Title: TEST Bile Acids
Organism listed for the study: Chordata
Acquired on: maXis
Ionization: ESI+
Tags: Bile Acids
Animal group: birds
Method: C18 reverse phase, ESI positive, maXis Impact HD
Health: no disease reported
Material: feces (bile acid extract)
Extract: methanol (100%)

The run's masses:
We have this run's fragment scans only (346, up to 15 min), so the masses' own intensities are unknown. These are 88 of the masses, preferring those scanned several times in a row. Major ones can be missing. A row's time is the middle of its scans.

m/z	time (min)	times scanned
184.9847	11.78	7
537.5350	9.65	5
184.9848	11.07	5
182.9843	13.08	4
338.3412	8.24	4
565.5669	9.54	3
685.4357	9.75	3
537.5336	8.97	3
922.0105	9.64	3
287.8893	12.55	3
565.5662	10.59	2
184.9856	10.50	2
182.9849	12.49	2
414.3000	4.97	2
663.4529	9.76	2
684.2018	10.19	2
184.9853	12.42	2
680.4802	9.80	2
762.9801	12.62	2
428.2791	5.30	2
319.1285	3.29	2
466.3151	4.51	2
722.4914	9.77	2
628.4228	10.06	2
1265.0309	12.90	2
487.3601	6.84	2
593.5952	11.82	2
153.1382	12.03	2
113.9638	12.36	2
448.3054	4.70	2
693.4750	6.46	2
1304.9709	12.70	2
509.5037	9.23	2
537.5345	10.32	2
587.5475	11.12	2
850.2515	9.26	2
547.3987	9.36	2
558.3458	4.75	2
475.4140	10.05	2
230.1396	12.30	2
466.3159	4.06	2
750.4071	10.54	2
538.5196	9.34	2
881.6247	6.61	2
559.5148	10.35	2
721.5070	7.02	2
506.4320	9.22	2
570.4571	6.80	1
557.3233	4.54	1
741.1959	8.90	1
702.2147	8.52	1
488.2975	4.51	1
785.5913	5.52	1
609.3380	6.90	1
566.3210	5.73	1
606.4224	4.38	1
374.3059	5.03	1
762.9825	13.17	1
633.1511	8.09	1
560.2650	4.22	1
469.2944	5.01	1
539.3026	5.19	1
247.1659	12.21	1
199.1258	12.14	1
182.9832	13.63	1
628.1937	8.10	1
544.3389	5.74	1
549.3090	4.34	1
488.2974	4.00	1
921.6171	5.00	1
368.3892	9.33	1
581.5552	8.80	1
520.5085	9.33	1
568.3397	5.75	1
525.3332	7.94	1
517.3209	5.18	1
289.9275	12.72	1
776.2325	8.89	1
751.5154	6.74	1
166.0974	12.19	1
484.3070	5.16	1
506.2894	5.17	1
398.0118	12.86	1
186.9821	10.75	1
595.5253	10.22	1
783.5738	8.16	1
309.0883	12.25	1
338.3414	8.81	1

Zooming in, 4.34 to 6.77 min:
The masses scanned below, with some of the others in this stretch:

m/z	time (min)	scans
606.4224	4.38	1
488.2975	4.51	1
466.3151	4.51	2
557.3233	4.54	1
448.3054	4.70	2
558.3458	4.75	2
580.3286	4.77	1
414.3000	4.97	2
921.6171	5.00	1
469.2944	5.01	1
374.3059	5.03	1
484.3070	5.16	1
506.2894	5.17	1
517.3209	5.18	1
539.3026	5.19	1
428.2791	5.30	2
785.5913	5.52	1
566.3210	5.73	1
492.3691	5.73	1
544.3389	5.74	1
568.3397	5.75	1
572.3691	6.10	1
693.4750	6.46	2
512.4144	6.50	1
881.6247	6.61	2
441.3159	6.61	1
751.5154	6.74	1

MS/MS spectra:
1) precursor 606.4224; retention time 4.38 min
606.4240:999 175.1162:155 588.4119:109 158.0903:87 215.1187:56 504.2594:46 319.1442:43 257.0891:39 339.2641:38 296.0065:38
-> Losses from the precursor: H2O to 588.4119. Fragments: 588.4119 C32H54N5O5+, 339.2641 C19H35N2O3+, 319.1442 C20H19N2O2+. Ion C32H56N5O6+, likely [M+H]+ of C32H55N5O6; structure open.

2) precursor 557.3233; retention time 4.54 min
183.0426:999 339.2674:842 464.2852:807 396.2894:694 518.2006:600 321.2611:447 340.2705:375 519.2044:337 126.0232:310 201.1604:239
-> Tentatively CC(CCC(=O)NCC(=O)NCCS(=O)(=O)O)C1CCC2C3CCC4CC(O)CCC4(C)C3CC(O)C12C or a related isomer (C28H48N2O7S, [M+H]+). (p = 0.59) Class: Steroids and steroid derivatives.

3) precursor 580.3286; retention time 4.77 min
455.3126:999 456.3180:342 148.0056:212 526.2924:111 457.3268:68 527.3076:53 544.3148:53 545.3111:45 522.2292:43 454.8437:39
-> Ion C29H51NNaO7S+, likely [M+Na]+ of C29H51NO7S; structure open. (p = 0.83). Class: Steroids and steroid derivatives.
Ranked candidates for C29H51NO7S [M+Na]+:
6% CC(CCCC(C)C1CCC2C3C(O)CC4CC(O)CCC4(C)C3CC(O)C12C)C(=O)NCCS(=O)(=O)O
4% CC(CCCC(C)C1C(O)CC2C3C(O)CC4CC(O)CCC4(C)C3CCC21C)C(=O)NCCS(=O)(=O)O (in silico)
3% CC(CCC(O)C(C)C1CCC2C3CCC4CC(O)CCC4(C)C3CC(O)C12C)C(=O)NCCS(=O)(=O)O (in silico)
87% something else

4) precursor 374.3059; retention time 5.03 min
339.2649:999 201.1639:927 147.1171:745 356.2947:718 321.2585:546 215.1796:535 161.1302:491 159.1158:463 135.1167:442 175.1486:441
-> Losses from the precursor: H2O to 356.2947. Fragments: 356.2947 C24H38NO+, 215.1796 C16H23+, 201.1639 C15H21+, 159.1158 C12H15+, 147.1171 C11H15+, 135.1167 C10H15+. Tentative composition C24H40NO2+. (p = 0.70).
Ranked candidates:
18% CC(CCC(N)=O)C1CCC2C3CC=C4CC(O)CCC4(C)C3CCC12C as [M+H]+
5% CC(CCC(N)=O)C1CCC2C3C(O)CC4CC(O)CCC4(C)C3CCC12C as [M+H-H2O]+
4% CC(CCC(N)=O)C1CCC2C3CC(O)C4CC(O)CCC4(C)C3CCC12C as [M+H-H2O]+ (in silico)
73% something else

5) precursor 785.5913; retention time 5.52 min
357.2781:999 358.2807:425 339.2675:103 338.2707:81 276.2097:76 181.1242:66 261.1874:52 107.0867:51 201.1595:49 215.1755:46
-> Tentative composition C48H81O8+. This ion alone may not settle the call. (p = 0.82)

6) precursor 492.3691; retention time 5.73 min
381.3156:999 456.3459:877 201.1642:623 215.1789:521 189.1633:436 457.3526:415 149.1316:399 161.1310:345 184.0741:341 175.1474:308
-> Formula: undetermined. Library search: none.

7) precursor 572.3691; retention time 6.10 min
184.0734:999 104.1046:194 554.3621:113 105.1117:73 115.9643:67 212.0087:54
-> Tentatively the lipid LPC 22:4 (C30H54NO7P, [M+H]+). (p = 0.51)

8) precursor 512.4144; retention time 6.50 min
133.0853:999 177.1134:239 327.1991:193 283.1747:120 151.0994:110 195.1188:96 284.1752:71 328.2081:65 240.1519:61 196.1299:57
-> Tentative composition C26H58NO8+. This spectrum alone may not be enough to confirm it. (p = 0.54).
Ranked candidates for C26H54O8 [M+NH4]+:
27% Dodecylheptaglycol, CCCCCCCCCCCCOCCOCCOCCOCCOCCOCCOCCO
73% something else

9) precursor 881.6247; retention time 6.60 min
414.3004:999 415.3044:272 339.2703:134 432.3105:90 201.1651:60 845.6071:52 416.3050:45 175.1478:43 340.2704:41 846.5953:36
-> Assigned ions: 432.3105 C26H42NO4+, 414.3004 C26H40NO3+, 175.1478 C13H19+. [M+H]+ of C52H84N2O9; best candidate, uncertain: CC(CCC(=O)NCC(=O)OC1CCC2(C)C(C1)CC(O)C1C2CCC2(C)C(C(C)CCC(=O)NCC(=O)O)CCC12)C1CCC2C3C(O)CC4CC(O)CCC4(C)C3CCC12C. (p = 0.61).
Ranked candidates for C52H84N2O9 [M+H]+:
61% CC(CCC(=O)NCC(=O)OC1CCC2(C)C(C1)CC(O)C1C2CCC2(C)C(C(C)CCC(=O)NCC(=O)O)CCC12)C1CCC2C3C(O)CC4CC(O)CCC4(C)C3CCC12C
10% CC(CCC(=O)NCC(=O)O)C1CCC2C3C(O)CC4CC(OC(=O)CNC(=O)CCC(C)C5CCC6C7CCC8CC(O)CCC8(C)C7CC(O)C56C)CCC4(C)C3CCC12C
3% CC(CCC(=O)NCC(=O)OC1CCC2(C)C(CCC3C2CC(O)C2(C)C(C(C)CCC(=O)NCC(=O)O)CCC32)C1)C1CCC2C3CCC4CC(O)CCC4(C)C3CC(O)C12C
26% something else

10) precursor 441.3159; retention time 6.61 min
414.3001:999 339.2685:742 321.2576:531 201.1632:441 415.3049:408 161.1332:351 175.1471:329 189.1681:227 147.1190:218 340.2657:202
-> Formula: undetermined. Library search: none.

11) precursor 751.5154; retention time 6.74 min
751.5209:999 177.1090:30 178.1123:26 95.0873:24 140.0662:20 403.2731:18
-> Tentative composition C37H76NaO13+. This ion alone may not settle the call.

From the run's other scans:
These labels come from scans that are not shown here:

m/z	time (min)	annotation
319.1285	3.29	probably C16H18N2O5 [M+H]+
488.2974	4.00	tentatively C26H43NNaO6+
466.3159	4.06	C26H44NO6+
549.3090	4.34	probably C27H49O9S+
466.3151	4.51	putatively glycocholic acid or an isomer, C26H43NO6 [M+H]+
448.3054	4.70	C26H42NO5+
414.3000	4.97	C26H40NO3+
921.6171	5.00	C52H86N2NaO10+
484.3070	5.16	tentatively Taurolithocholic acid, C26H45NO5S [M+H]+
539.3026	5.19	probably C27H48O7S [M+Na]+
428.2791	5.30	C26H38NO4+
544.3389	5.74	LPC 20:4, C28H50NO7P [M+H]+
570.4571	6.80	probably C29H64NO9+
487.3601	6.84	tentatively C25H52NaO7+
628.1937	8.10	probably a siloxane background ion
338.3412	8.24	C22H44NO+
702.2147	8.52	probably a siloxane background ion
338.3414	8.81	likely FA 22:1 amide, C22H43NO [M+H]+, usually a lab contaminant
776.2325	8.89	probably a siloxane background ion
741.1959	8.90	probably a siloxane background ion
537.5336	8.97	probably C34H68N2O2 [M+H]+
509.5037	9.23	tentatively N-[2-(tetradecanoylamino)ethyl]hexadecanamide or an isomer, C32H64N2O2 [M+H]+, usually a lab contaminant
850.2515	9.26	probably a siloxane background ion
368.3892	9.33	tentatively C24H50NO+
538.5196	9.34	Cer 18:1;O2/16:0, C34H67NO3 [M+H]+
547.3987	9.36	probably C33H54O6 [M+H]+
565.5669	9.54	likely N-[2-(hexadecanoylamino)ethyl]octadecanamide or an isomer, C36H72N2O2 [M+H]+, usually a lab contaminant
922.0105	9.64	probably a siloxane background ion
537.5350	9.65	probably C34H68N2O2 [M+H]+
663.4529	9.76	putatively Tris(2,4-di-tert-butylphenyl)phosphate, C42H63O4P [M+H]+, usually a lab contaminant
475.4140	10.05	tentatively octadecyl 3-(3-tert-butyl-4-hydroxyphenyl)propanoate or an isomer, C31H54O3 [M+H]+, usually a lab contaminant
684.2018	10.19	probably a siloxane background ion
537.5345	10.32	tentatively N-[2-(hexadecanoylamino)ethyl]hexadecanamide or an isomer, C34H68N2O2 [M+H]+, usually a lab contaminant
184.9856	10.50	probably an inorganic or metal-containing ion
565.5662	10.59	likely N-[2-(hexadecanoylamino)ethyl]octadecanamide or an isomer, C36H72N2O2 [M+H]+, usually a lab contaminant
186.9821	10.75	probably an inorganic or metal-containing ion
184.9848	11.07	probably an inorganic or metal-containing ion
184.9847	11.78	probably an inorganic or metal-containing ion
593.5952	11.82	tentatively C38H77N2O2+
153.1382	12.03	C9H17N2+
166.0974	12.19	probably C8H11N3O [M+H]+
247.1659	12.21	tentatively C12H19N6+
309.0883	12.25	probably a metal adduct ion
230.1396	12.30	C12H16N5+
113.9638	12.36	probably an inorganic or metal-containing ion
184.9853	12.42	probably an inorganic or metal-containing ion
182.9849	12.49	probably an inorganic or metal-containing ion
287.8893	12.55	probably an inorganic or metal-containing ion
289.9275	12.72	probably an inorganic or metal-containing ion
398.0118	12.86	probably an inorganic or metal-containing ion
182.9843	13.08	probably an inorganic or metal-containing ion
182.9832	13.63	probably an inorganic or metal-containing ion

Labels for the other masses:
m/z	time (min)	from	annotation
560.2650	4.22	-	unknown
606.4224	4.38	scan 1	probably C32H55N5O6 [M+H]+
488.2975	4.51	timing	probably [M+Na]+ of the molecule that gives 466.3151 (putatively glycocholic acid or an isomer)
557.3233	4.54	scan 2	tentatively CC(CCC(=O)NCC(=O)NCCS(=O)(=O)O)C1CCC2C3CCC4CC(O)CCC4(C)C3CC(O)C12C or an isomer, C28H48N2O7S [M+H]+
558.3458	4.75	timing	probably [M+H]+ of the molecule that gives 580.3286 (C29H51NO7S)
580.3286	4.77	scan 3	probably C29H51NO7S [M+Na]+
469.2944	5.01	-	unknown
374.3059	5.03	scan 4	tentatively C24H40NO2+
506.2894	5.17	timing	probably [M+Na]+ of the molecule that gives 484.3070 (tentatively Taurolithocholic acid)
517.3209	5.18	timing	probably [M+H]+ of the molecule that gives 539.3026 (C27H48O7S)
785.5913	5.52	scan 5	tentatively C48H81O8+
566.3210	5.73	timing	probably [M+Na]+ of the molecule that gives 544.3389 (LPC 20:4)
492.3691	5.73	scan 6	unknown
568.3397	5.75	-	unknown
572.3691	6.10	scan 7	tentatively LPC 22:4, C30H54NO7P [M+H]+
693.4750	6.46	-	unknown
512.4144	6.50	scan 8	tentatively C26H58NO8+
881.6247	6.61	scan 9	tentatively CC(CCC(=O)NCC(=O)OC1CCC2(C)C(C1)CC(O)C1C2CCC2(C)C(C(C)CCC(=O)NCC(=O)O)CCC12)C1CCC2C3C(O)CC4CC(O)CCC4(C)C3CCC12C, C52H84N2O9 [M+H]+
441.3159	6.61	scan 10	unknown
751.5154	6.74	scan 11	tentatively C37H76NaO13+
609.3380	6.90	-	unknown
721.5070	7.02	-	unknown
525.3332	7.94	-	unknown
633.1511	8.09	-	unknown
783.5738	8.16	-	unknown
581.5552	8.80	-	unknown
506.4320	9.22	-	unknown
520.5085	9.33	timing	probably [M+H-H2O]+ of the molecule that gives 538.5196 (Cer 18:1;O2/16:0)
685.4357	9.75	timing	probably [M+Na]+ of the molecule that gives 663.4529 (putatively Tris(2,4-di-tert-butylphenyl)phosphate), usually a lab contaminant
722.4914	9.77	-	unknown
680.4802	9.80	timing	probably [M+NH4]+ of the molecule that gives 663.4529 (putatively Tris(2,4-di-tert-butylphenyl)phosphate), usually a lab contaminant
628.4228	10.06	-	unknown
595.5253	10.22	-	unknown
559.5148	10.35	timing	probably [M+Na]+ of the molecule that gives 537.5345 (tentatively N-[2-(hexadecanoylamino)ethyl]hexadecanamide or an isomer), usually a lab contaminant
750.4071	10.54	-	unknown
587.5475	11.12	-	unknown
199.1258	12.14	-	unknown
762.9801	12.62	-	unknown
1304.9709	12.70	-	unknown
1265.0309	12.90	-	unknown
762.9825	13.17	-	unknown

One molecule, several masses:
- At 4.51 min, 2 masses probably come from one molecule, putatively glycocholic acid or an isomer (C26H43NO6): 466.3151 [M+H]+ and 488.2975 [M+Na]+.
- At 4.77 min, 2 masses probably come from one molecule, C29H51NO7S: 580.3286 [M+Na]+ and 558.3458 [M+H]+.
- At 5.16 min, 2 masses probably come from one molecule, tentatively Taurolithocholic acid (C26H45NO5S): 484.3070 [M+H]+ and 506.2894 [M+Na]+.
- At 5.19 min, 2 masses probably come from one molecule, C27H48O7S: 539.3026 [M+Na]+ and 517.3209 [M+H]+.
- At 5.74 min, 2 masses probably come from one molecule, LPC 20:4 (C28H50NO7P): 544.3389 [M+H]+ and 566.3210 [M+Na]+.
- At 9.34 min, 2 masses probably come from one molecule, Cer 18:1;O2/16:0 (C34H67NO3): 538.5196 [M+H]+ and 520.5085 [M+H-H2O]+.
- At 9.76 min, 3 masses probably come from one molecule, putatively Tris(2,4-di-tert-butylphenyl)phosphate (C42H63O4P), usually a lab contaminant: 663.4529 [M+H]+, 685.4357 [M+Na]+ and 680.4802 [M+NH4]+.
- At 10.32 min, 2 masses probably come from one molecule, tentatively N-[2-(hexadecanoylamino)ethyl]hexadecanamide or an isomer (C34H68N2O2), usually a lab contaminant: 537.5345 [M+H]+ and 559.5148 [M+Na]+.